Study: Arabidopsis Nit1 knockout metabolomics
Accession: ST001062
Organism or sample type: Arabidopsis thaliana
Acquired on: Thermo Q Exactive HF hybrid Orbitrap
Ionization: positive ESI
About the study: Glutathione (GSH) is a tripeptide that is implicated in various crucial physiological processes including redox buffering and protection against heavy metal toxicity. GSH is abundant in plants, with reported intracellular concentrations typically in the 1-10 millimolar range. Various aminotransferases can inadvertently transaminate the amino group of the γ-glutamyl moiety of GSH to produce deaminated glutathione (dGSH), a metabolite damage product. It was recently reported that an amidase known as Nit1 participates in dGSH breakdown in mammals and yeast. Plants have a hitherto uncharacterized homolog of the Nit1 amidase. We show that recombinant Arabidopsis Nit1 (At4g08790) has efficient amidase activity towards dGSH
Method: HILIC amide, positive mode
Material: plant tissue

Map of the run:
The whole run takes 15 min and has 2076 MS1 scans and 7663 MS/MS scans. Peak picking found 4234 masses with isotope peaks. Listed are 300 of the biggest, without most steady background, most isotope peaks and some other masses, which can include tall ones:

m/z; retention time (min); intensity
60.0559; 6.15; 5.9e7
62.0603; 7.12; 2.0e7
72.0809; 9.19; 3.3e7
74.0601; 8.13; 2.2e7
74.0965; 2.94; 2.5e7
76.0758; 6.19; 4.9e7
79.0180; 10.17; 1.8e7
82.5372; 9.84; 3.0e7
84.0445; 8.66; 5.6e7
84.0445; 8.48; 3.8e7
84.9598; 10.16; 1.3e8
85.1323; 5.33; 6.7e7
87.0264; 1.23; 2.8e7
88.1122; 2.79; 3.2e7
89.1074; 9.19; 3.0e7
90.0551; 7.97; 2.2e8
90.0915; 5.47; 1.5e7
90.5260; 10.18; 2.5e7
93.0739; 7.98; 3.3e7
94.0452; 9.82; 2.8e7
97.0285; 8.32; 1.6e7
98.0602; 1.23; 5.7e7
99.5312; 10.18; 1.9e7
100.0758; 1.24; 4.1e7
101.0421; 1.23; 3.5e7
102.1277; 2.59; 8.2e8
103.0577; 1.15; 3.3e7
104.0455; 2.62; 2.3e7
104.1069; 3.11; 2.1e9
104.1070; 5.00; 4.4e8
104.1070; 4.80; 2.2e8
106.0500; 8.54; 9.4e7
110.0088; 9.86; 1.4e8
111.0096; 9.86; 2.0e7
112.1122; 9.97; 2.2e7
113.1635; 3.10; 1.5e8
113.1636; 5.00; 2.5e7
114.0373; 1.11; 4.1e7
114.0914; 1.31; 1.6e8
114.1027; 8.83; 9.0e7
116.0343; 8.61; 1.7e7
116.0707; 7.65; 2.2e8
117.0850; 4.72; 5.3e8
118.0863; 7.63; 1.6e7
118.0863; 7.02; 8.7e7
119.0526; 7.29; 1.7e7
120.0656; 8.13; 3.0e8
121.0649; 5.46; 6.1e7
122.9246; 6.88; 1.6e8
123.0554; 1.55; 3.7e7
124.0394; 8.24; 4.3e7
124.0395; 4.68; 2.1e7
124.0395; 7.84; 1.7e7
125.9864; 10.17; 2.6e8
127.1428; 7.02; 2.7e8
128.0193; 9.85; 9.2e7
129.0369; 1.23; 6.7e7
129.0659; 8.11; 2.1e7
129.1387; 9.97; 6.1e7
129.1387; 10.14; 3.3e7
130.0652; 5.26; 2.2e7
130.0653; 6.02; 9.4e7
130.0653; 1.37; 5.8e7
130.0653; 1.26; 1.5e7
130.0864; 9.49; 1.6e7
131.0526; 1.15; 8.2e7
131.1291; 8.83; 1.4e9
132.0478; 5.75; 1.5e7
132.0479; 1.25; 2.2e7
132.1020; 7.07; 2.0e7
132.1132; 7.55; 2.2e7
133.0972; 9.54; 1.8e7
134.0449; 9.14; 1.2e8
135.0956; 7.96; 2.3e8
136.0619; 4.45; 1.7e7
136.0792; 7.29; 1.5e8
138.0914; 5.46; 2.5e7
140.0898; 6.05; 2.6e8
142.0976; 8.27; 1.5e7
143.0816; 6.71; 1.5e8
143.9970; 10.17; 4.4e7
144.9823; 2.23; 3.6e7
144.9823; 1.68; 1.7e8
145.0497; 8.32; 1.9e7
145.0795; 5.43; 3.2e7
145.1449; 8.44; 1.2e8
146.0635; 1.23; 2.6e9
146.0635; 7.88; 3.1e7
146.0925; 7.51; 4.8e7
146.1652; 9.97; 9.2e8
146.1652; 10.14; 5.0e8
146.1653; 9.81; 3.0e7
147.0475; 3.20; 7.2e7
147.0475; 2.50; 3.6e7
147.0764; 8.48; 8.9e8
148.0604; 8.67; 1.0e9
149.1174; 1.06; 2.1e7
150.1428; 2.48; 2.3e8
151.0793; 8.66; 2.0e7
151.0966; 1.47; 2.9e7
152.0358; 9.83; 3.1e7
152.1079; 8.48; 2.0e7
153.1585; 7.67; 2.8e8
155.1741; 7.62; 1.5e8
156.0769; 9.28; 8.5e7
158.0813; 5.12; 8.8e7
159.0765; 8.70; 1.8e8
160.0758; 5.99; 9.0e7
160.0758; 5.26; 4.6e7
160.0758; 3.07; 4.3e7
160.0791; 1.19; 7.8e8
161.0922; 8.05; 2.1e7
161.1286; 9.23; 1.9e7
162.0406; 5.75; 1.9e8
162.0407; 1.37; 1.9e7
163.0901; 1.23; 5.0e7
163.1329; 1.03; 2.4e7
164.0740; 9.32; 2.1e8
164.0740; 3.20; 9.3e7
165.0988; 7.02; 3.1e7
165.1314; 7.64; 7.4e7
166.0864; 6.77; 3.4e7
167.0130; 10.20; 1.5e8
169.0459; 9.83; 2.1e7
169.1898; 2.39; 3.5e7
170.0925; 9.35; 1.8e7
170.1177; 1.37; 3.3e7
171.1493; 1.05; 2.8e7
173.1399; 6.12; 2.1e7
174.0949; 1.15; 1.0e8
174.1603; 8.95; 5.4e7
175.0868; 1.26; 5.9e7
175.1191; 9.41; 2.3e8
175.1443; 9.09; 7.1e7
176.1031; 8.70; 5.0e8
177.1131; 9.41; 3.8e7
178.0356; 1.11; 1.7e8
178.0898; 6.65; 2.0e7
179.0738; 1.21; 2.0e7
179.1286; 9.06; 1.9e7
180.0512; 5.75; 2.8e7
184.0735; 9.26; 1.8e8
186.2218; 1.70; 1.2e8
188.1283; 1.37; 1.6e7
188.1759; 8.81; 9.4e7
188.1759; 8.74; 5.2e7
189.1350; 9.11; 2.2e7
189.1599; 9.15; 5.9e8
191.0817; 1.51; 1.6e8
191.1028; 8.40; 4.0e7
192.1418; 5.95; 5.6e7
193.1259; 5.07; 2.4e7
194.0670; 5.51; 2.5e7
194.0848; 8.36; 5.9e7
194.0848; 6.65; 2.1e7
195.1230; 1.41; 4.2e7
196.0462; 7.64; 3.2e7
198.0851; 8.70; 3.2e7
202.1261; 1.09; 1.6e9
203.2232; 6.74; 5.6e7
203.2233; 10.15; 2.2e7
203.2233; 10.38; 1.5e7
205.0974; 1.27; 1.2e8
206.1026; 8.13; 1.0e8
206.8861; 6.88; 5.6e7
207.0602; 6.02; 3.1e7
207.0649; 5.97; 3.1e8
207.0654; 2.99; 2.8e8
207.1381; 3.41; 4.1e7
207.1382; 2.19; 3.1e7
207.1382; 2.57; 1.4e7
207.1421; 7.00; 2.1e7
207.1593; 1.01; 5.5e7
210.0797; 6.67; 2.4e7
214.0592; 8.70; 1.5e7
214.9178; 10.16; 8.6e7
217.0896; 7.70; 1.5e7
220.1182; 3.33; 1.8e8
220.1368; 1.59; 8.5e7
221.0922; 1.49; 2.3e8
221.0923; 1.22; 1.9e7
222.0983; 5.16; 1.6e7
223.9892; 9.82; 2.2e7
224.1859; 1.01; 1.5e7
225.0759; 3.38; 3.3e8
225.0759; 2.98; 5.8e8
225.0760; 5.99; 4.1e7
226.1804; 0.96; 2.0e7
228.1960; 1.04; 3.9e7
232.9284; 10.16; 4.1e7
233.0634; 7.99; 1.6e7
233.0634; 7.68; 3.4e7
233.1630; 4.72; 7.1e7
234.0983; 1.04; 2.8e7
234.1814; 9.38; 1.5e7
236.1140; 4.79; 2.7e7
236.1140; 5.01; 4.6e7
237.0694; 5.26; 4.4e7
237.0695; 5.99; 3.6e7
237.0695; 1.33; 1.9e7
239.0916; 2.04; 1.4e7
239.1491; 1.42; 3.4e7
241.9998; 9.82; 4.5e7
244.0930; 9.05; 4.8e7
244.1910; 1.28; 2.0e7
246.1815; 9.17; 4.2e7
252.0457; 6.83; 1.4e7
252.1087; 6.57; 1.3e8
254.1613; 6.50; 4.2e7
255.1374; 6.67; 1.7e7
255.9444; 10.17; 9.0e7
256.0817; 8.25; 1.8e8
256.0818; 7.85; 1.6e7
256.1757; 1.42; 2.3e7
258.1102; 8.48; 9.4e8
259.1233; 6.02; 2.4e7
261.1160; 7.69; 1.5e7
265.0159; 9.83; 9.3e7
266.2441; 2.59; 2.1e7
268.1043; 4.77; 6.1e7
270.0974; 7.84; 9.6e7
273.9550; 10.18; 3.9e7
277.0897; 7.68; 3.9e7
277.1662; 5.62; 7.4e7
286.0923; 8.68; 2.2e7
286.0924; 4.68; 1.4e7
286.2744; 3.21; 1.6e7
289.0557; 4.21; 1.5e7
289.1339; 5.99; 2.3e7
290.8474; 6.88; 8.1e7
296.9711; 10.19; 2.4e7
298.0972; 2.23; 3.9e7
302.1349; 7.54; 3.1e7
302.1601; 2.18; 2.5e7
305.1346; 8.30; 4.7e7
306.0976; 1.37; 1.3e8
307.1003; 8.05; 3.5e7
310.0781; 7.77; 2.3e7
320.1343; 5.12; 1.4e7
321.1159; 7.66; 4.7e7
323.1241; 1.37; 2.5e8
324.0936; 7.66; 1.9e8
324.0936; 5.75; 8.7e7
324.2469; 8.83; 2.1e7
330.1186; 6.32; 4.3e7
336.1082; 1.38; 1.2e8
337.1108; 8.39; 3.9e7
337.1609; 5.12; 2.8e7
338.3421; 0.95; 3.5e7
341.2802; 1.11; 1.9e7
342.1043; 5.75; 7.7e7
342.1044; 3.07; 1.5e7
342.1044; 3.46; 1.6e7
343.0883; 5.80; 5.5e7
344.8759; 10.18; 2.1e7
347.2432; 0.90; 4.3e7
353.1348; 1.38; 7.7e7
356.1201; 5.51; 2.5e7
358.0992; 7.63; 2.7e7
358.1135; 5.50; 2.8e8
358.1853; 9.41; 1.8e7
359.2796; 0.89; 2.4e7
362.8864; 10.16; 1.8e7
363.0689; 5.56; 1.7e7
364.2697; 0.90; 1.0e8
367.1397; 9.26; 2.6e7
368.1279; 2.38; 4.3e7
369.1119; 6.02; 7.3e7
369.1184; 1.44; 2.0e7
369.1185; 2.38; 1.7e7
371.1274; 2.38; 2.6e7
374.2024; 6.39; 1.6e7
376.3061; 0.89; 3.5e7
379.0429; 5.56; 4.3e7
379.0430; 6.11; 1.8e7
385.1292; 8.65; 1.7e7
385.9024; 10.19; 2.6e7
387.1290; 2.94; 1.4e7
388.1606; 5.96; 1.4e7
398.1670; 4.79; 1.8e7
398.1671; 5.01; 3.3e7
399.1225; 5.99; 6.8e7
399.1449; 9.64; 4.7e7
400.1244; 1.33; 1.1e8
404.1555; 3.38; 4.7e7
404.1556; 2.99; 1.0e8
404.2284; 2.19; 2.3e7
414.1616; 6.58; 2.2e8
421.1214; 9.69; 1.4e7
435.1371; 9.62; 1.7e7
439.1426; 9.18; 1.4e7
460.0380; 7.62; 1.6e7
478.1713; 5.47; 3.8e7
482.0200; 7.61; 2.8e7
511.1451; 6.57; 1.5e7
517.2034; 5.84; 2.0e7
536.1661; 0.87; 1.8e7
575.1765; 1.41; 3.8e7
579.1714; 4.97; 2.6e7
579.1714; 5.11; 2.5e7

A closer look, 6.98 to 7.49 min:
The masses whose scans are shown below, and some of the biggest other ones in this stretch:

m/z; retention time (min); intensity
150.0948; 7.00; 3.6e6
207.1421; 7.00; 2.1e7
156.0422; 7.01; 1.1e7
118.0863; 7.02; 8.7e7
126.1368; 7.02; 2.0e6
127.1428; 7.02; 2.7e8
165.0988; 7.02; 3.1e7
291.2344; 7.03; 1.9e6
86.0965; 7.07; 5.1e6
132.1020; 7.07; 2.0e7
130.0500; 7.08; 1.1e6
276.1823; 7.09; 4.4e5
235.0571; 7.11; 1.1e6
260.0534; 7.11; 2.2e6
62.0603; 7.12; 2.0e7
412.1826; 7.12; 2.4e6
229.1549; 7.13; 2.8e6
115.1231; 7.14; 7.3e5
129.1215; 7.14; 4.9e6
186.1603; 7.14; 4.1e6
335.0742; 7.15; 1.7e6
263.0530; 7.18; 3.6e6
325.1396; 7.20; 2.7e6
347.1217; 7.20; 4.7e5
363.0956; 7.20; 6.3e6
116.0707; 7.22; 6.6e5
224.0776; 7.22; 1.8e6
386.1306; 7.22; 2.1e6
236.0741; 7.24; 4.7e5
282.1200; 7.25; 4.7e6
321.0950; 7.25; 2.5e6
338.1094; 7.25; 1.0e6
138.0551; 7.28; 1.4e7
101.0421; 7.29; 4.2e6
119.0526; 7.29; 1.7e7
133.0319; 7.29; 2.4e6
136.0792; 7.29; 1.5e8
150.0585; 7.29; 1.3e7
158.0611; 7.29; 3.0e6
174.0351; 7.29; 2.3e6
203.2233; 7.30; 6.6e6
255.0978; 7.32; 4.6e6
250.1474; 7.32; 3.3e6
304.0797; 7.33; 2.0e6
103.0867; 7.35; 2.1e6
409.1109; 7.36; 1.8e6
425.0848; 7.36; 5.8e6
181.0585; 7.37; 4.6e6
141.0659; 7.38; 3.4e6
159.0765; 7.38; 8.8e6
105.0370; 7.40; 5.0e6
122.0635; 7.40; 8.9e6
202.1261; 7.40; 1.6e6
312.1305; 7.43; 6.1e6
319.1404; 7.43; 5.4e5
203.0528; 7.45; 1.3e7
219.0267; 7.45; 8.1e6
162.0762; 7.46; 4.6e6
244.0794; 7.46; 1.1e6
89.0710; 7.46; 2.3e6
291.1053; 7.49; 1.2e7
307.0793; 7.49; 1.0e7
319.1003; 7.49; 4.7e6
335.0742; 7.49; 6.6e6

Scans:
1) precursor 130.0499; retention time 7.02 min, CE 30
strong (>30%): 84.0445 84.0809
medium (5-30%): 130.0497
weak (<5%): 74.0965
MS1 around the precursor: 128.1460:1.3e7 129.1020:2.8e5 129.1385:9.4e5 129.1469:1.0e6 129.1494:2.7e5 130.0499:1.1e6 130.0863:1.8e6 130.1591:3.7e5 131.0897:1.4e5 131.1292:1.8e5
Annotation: C5H8NO3+; most likely C5H7NO3 as [M+H]+. No structure assigned. The spectrum may be mixed.

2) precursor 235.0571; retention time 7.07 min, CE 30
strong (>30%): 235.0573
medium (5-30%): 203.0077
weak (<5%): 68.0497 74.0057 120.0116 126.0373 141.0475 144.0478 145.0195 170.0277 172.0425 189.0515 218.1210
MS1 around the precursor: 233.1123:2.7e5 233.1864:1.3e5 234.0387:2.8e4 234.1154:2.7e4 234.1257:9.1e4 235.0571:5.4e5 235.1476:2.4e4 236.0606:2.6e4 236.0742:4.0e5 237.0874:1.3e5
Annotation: C8H15N2O2S2+ fits the precursor's mass; [M+H]+ of C8H14N2O2S2. Structure not assigned.
Peaks: 235.0573 C8H15N2O2S2+ (precursor); 203.0077 C7H9NO2S2+•; 189.0515 C7H13N2S2+ (CH2O2 lost); 172.0425 C7H10NO2S+ (CH5NS lost); 170.0277 C7H8NO2S+; 144.0478 C6H10NOS+ (C2H5NOS lost); 141.0475 C6H9N2S+ (C2H6O2S lost); 126.0373 C6H8NS+ (C2H7NO2S lost); 120.0116 C3H6NO2S+ (C5H9NS lost); 74.0057 C2H4NS+ (C6H11NO2S lost); 68.0497 C4H6N+ (C4H9NO2S2 lost)

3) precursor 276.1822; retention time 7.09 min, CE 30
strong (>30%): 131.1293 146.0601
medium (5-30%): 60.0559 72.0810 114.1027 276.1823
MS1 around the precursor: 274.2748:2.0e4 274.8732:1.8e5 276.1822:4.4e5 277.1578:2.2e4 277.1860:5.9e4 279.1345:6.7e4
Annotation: C14H22N5O+; most likely C14H21N5O as [M+H]+. No structure assigned. Estimated probability 0.82.
Peaks: 276.1823 C14H22N5O+ (precursor); 146.0601 C9H8NO+ (C5H14N4 lost); 131.1293 C5H15N4+ (C9H7NO lost); 114.1027 C5H12N3+ (C9H10N2O lost); 72.0810 C4H10N+

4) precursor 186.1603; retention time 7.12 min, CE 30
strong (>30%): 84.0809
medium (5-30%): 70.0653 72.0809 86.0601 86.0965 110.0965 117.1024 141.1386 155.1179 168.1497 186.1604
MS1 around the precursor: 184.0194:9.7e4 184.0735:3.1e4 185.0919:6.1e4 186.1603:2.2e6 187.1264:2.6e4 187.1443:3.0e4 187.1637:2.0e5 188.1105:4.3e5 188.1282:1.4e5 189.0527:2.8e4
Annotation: The ion is C9H20N3O+. Estimated probability 0.99. Likely class: Carboxylic acids and derivatives.
Peaks: 186.1604 C9H20N3O+ (precursor); 168.1497 C9H18N3+ (H2O lost); 155.1179 C8H15N2O+ (CH5N lost); 141.1386 C8H17N2+ (CH3NO lost); 117.1024 C5H13N2O+ (C4H7N lost); 110.0965 C7H12N+ (C2H8N2O lost); 86.0965 C5H12N+ (C4H8N2O lost); 86.0601 C4H8NO+ (C5H12N2 lost); 84.0809 C5H10N+ (C4H10N2O lost); 72.0809 C4H10N+ (C5H10N2O lost); 70.0653 C4H8N+ (C5H12N2O lost)

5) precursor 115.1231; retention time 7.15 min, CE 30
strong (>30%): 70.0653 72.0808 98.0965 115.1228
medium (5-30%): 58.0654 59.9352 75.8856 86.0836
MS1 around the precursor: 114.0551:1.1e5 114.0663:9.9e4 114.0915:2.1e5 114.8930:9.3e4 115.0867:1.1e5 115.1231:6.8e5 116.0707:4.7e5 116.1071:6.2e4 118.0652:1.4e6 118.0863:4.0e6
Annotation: The ion is C6H15N2+. Estimated probability 1.00.
Peaks: 115.1228 C6H15N2+ (precursor); 98.0965 C6H12N+ (NH3 lost); 72.0808 C4H10N+ (C2H5N lost); 70.0653 C4H8N+ (C2H7N lost); 58.0654 C3H8N+ (C3H7N lost)

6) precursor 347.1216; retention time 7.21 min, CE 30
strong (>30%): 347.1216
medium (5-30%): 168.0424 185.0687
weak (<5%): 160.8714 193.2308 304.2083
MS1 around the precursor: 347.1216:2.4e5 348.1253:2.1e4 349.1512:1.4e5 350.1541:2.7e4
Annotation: The ion is C15H20N2NaO6+. Another ion of the same compound would help confirm this. Estimated probability 0.94.
Peaks: 347.1216 C15H20N2NaO6+ (precursor); 185.0687 C9H10N2NaO+ (C6H10O5 lost); 168.0424 C9H7NNaO+ (C6H13NO5 lost)

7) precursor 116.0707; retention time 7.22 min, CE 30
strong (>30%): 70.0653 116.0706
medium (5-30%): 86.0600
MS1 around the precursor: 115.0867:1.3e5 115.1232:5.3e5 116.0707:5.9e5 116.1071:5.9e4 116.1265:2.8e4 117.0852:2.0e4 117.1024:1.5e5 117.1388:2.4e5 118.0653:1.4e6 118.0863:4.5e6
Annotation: C5H10NO2+; most likely C5H9NO2 as [M+H]+. No structure assigned. Estimated probability 0.83. Likely class: Carboxylic acids and derivatives.
Structure candidates for C5H9NO2 [M+H]+, most likely first: 1-methylazetidine-2-carboxylic acid, CN1CCC1C(=O)O (28%); Proline, O=C(O)C1CCCN1 (3%); 2-amino-3-methylbut-3-enoic acid, C=C(C)C(N)C(=O)O (3%); none of these (66%)
Peaks: 116.0706 C5H10NO2+ (precursor); 86.0600 C4H8NO+ (CH2O lost); 70.0653 C4H8N+ (CH2O2 lost)

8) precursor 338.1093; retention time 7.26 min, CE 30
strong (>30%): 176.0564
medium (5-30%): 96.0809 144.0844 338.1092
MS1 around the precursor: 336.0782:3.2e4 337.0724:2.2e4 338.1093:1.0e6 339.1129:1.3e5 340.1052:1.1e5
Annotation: The ion is C13H24NO5S2+. Estimated probability 0.97. Likely class: Organooxygen compounds.
Peaks: 338.1092 C13H24NO5S2+ (precursor); 176.0564 C7H14NS2+ (C6H10O5 lost); 144.0844 C7H14NS+ (C6H10O5S lost); 96.0809 C6H10N+

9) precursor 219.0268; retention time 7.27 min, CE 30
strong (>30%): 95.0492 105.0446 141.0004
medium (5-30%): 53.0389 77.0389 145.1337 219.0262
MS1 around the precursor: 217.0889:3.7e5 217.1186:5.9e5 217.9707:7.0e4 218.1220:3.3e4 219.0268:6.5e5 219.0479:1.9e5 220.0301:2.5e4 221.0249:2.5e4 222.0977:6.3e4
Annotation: Small ions: 95.0492 C6H7O+, 77.0389 C6H5+, 53.0389 C4H5+.

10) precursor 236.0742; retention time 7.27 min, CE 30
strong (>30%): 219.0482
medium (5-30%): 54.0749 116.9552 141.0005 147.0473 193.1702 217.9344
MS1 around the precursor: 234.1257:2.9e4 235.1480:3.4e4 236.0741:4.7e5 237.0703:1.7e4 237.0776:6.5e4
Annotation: Tentative composition C12H14NO2S+. Estimated probability 0.74.
Peaks: 219.0482 C12H11O2S+ (NH3 lost); 147.0473 C6H11O2S+ (C6H3N lost); 141.0005 C6H5O2S+ (C6H9N lost)

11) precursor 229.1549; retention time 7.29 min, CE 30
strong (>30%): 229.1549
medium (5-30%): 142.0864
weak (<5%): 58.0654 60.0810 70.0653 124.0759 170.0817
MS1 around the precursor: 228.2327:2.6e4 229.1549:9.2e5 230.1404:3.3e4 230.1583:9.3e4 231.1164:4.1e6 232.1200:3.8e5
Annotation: Likely Tmap, CC(C(=O)N1CCCC1C(=O)[O-])[N+](C)(C)C (C11H21N2O3, [M]+). Estimated probability 0.71. Likely class: Carboxylic acids and derivatives.
Structure candidates for C11H20N2O3 [M]+, most likely first: Tmap, CC(C(=O)N1CCCC1C(=O)[O-])[N+](C)(C)C (71%); none of these (29%)
Peaks: 229.1549 C11H21N2O3+ (precursor); 170.0817 C8H12NO3+ (C3H9N lost); 142.0864 C7H12NO2+ (C4H9NO lost); 124.0759 C7H10NO+ (C4H11NO2 lost); 70.0653 C4H8N+ pyrrolinium (proline/pyrrolidine immonium); 60.0810 C3H10N+ protonated trimethylamine; 58.0654 C3H8N+ (C8H13NO3 lost)

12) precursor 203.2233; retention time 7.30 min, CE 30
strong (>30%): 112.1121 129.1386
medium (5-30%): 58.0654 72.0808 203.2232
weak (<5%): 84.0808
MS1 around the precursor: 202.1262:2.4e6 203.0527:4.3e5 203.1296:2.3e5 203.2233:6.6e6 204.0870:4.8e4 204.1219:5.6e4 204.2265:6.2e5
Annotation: C10H27N4+; most likely C10H26N4 as [M+H]+. No structure assigned. Estimated probability 1.00. Likely class: Organonitrogen compounds.
Peaks: 203.2232 C10H27N4+ (precursor); 129.1386 C7H17N2+ (C3H10N2 lost); 84.0808 C5H10N+; 72.0808 C4H10N+ (C6H17N3 lost); 58.0654 C3H8N+ (C7H19N3 lost)

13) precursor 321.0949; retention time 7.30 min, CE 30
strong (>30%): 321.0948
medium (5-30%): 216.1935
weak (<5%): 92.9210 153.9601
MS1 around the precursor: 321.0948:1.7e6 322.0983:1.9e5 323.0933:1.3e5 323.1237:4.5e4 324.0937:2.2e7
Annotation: The ion is C11H22KO8+. Another ion of the same compound would help confirm this.

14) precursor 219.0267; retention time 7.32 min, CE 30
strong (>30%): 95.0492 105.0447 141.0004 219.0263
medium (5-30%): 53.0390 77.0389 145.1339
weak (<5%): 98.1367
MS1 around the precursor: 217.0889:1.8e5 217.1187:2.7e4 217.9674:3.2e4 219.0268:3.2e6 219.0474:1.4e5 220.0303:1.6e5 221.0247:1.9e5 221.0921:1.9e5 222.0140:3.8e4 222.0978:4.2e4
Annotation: Small ions: 95.0492 C6H7O+, 77.0389 C6H5+, 53.0390 C4H5+.

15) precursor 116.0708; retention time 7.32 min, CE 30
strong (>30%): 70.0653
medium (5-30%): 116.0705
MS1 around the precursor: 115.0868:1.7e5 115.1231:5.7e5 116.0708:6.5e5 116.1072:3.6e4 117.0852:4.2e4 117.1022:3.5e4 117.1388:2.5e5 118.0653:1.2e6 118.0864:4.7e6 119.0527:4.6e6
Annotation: C5H10NO2+; most likely C5H9NO2 as [M+H]+. No structure assigned. Estimated probability 0.78. Likely class: Carboxylic acids and derivatives.
Structure candidates for C5H9NO2 [M+H]+, most likely first: Proline, O=C(O)C1CCCN1 (36%); Allylglycine, C=CCC(N)C(=O)O (3%); none of these (61%)
Peaks: 116.0705 C5H10NO2+ (precursor); 70.0653 C4H8N+ (CH2O2 lost)

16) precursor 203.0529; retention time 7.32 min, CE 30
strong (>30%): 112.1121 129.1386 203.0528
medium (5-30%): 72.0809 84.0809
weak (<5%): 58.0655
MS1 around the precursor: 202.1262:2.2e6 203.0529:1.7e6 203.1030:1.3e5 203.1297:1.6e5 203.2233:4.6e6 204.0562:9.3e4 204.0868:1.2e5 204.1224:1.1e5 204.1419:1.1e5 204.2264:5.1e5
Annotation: Tentative composition C6H12NaO6+. A better scan would help confirm this. Much of the strong signal is not assigned to this ion. The spectrum may be mixed.

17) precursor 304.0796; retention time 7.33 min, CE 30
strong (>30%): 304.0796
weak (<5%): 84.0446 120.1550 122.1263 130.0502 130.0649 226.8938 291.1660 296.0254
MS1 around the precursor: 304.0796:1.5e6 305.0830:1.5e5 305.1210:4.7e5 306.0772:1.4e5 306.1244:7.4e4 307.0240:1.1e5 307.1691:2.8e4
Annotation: Small ions: 130.0649 C9H8N+, 130.0502 C5H8NO3+, 84.0446 C4H6NO+.

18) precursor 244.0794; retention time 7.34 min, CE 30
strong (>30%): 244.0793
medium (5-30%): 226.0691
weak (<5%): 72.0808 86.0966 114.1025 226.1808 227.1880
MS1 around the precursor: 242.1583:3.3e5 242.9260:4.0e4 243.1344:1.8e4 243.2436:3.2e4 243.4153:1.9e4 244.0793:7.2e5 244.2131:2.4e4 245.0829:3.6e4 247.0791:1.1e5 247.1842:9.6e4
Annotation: Tentative composition C8H15NNaO6+. Estimated probability 0.54.
Peaks: 244.0793 C8H15NNaO6+ (precursor); 226.0691 C8H13NNaO5+ (H2O lost); 86.0966 C5H12N+ (C3H3NaO6 lost); 72.0808 C4H10N+ (C4H5NaO6 lost)

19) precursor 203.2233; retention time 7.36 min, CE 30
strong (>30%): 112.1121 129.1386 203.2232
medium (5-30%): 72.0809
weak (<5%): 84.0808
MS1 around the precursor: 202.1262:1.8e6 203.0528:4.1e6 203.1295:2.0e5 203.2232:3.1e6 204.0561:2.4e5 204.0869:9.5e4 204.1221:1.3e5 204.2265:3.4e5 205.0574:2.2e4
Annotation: C10H27N4+; most likely C10H26N4 as [M+H]+. No structure assigned. Estimated probability 0.99. Likely class: Organonitrogen compounds. The spectrum may be mixed.
Peaks: 203.2232 C10H27N4+ (precursor); 129.1386 C7H17N2+ (C3H10N2 lost); 84.0808 C5H10N+; 72.0809 C4H10N+ (C6H17N3 lost)

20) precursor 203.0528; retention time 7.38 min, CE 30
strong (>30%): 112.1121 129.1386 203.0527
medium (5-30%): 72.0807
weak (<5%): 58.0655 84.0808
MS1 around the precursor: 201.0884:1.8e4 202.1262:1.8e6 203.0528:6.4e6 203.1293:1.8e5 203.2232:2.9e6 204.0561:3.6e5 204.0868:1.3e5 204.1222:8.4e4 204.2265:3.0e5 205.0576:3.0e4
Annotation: Tentative composition C6H12NaO6+. A better scan would help confirm this. Much of the strong signal is not assigned to this ion.

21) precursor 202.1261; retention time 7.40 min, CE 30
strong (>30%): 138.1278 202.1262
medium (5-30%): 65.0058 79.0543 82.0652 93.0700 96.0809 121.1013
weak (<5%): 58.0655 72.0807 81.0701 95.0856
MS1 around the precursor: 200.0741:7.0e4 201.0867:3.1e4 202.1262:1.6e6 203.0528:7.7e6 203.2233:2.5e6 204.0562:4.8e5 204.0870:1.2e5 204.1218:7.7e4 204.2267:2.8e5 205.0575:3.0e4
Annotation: Neutral formula C10H19NOS ([M+H]+); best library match 9-methanesulfinylnonanenitrile, SMILES CS(=O)CCCCCCCCC#N. Compound class: Organosulfur compounds > Sulfoxides.
Peaks: 202.1262 C10H20NOS+ (precursor); 138.1278 C9H16N+ from *CCCCCCCCC#N; 121.1013 C9H13+; 96.0809 C6H10N+ from *CCCCCC#N; 95.0856 C7H11+ (C3H9NOS lost); 93.0700 C7H9+; 82.0652 C5H8N+ from *CCCCC#N; 81.0701 C6H9+ (C4H11NOS lost); 79.0543 C6H7+

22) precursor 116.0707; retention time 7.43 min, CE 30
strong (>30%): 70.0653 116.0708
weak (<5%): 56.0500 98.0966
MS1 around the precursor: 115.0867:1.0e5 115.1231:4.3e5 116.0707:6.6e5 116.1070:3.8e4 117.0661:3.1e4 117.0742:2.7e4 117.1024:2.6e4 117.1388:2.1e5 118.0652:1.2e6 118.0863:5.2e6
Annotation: The ion is C5H10NO2+. Estimated probability 1.00. Likely class: Carboxylic acids and derivatives. Possibly formed in the source.
Peaks: 116.0708 C5H10NO2+ (precursor); 70.0653 C4H8N+ (CH2O2 lost); 56.0500 C3H6N+ (C2H4O2 lost)

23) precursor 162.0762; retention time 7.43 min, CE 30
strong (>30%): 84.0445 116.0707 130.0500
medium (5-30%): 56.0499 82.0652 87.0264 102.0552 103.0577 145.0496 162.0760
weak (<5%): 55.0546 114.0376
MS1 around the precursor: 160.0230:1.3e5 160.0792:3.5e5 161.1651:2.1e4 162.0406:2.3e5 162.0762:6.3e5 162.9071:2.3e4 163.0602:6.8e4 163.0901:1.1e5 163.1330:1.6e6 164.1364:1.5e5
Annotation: Neutral formula C6H11NO4 ([M+H]+); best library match Glutamic acid gamma methyl ester, SMILES O=C(O)C(N)CCC(=O)OC.
Peaks: 162.0760 C6H12NO4+ (precursor); 145.0496 C6H9O4+ (NH3 lost); 130.0500 C5H8NO3+ (CH4O lost); 116.0707 C5H10NO2+ (CH2O2 lost); 102.0552 C4H8NO2+ from *CCC(N)C(=O)O; 84.0445 C4H6NO+ (C2H6O3 lost); 56.0499 C3H6N+ (C3H6O4 lost)

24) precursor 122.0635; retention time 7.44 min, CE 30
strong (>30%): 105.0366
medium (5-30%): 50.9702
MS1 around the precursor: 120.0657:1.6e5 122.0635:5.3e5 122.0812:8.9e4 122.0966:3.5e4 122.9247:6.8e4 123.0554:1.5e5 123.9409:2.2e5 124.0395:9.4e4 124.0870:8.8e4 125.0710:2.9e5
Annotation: The ion is C4H12NOS+. Estimated probability 0.98.
Peaks: 105.0366 C4H9OS+ (NH3 lost)

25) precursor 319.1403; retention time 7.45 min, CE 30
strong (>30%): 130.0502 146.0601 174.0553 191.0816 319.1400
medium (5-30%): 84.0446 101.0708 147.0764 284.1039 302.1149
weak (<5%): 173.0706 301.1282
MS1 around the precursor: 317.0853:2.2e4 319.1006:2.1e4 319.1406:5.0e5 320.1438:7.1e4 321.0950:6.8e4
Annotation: The ion is C15H19N4O4+. Estimated probability 0.99. Likely class: Carboxylic acids and derivatives.
Peaks: 319.1400 C15H19N4O4+ (precursor); 284.1039 C15H14N3O3+ (H2O + NH3 lost); 191.0816 C10H11N2O2+ (C5H8N2O2 lost); 174.0553 C10H8NO2+ (C5H11N3O2 lost); 173.0706 C10H9N2O+ (C5H10N2O3 lost); 147.0764 C5H11N2O3+ (C10H8N2O lost); 146.0601 C9H8NO+ (C6H11N3O3 lost); 130.0502 C5H8NO3+ (C10H11N3O lost); 101.0708 C4H9N2O+; 84.0446 C4H6NO+

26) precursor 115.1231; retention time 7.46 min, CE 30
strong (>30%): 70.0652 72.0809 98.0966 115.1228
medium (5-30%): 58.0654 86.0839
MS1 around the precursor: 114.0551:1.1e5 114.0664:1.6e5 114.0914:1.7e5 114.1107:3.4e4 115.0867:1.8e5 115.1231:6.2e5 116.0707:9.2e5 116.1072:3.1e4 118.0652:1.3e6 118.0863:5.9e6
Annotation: The ion is C6H15N2+. Estimated probability 1.00.
Peaks: 115.1228 C6H15N2+ (precursor); 98.0966 C6H12N+ (NH3 lost); 72.0809 C4H10N+ (C2H5N lost); 70.0652 C4H8N+ (C2H7N lost); 58.0654 C3H8N+ (C3H7N lost)

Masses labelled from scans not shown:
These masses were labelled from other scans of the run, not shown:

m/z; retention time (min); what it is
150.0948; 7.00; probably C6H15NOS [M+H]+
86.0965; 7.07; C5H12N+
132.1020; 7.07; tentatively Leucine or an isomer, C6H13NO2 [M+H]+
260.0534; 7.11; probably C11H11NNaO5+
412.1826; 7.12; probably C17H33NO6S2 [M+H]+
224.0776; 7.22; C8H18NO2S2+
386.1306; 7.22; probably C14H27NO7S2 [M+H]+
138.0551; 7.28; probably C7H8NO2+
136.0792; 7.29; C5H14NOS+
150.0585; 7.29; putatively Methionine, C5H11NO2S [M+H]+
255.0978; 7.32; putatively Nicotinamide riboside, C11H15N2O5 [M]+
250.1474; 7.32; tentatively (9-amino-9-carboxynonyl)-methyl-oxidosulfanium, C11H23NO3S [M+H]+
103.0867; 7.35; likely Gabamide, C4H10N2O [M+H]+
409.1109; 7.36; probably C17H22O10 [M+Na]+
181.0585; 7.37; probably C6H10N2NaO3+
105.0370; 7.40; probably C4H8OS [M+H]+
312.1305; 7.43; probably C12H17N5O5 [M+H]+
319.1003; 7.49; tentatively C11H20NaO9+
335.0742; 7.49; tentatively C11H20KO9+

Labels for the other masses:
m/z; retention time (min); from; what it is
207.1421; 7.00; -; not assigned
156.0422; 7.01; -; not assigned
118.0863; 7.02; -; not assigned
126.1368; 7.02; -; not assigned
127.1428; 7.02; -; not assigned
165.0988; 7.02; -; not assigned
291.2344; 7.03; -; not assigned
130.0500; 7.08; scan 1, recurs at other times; probably C5H7NO3 [M+H]+ (the spectrum may be mixed) (perhaps background, or a peak's tail)
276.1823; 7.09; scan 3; probably C14H21N5O [M+H]+
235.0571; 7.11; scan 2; probably C8H14N2O2S2 [M+H]+
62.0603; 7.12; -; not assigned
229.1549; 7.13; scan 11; likely Tmap, C11H21N2O3 [M]+
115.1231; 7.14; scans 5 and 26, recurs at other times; C6H15N2+ (perhaps background, or a peak's tail)
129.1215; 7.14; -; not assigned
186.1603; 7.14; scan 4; C9H20N3O+
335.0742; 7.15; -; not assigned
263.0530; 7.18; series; likely a PEG-type polymer or detergent, in a series 44.026 Da apart in neutral mass
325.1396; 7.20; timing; probably [M+H]+ of the molecule that gives 347.1217 (C15H20N2O6)
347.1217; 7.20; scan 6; probably C15H20N2NaO6+, which with 325.1396 and 363.0956 fits [M+Na]+ of C15H20N2O6
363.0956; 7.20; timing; probably [M+K]+ of the molecule that gives 347.1217 (C15H20N2O6)
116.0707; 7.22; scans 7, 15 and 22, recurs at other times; probably C5H9NO2 [M+H]+ (perhaps background, or a peak's tail)
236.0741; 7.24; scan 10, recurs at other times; tentatively C12H14NO2S+ (perhaps background, or a peak's tail)
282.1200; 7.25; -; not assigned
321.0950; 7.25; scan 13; probably C11H22KO8+
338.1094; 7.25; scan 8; C13H24NO5S2+
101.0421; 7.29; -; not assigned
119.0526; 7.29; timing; probably [M+H-NH3]+ of the molecule that gives 136.0792 (C5H13NOS)
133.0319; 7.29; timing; probably [M+H-NH3]+ of the molecule that gives 150.0585 (putatively Methionine)
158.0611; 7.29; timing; probably [M+Na]+ of the molecule that gives 136.0792 (C5H13NOS)
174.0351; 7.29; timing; probably [M+K]+ of the molecule that gives 136.0792 (C5H13NOS)
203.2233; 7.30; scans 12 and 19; probably C10H26N4 [M+H]+
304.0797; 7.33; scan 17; not assigned
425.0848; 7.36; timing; probably [M+K]+ of the molecule that gives 409.1109 (C17H22O10)
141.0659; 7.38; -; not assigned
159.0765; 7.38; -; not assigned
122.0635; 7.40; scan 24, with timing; probably [M+NH4]+ of the molecule that gives 105.0370 (C4H8OS)
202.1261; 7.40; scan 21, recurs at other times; putatively 9-methanesulfinylnonanenitrile, C10H19NOS [M+H]+ (perhaps background, or a peak's tail)
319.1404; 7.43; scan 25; C15H19N4O4+
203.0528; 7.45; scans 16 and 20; tentatively C6H12NaO6+ (the spectrum may be mixed)
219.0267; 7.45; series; likely a PEG-type polymer or detergent, in a series 44.026 Da apart in neutral mass
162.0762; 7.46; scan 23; putatively Glutamic acid gamma methyl ester, C6H11NO4 [M+H]+
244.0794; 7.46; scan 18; tentatively C8H15NNaO6+
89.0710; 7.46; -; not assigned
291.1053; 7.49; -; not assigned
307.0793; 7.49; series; likely a PEG-type polymer or detergent, in a series 44.026 Da apart in neutral mass

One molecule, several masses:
- At 7.20 min, 3 masses probably come from one molecule, C15H20N2O6: 347.1217 [M+Na]+, 325.1396 [M+H]+ and 363.0956 [M+K]+.
- At 7.29 min, 2 masses probably come from one molecule, putatively Methionine (C5H11NO2S): 150.0585 [M+H]+ and 133.0319 [M+H-NH3]+.
- At 7.29 min, 4 masses probably come from one molecule, C5H13NOS: 136.0792 [M+H]+, 158.0611 [M+Na]+, 174.0351 [M+K]+ and 119.0526 [M+H-NH3]+.
- At 7.36 min, 2 masses probably come from one molecule, C17H22O10: 409.1109 [M+Na]+ and 425.0848 [M+K]+.
- At 7.40 min, 2 masses probably come from one molecule, C4H8OS: 105.0370 [M+H]+ and 122.0635 [M+NH4]+.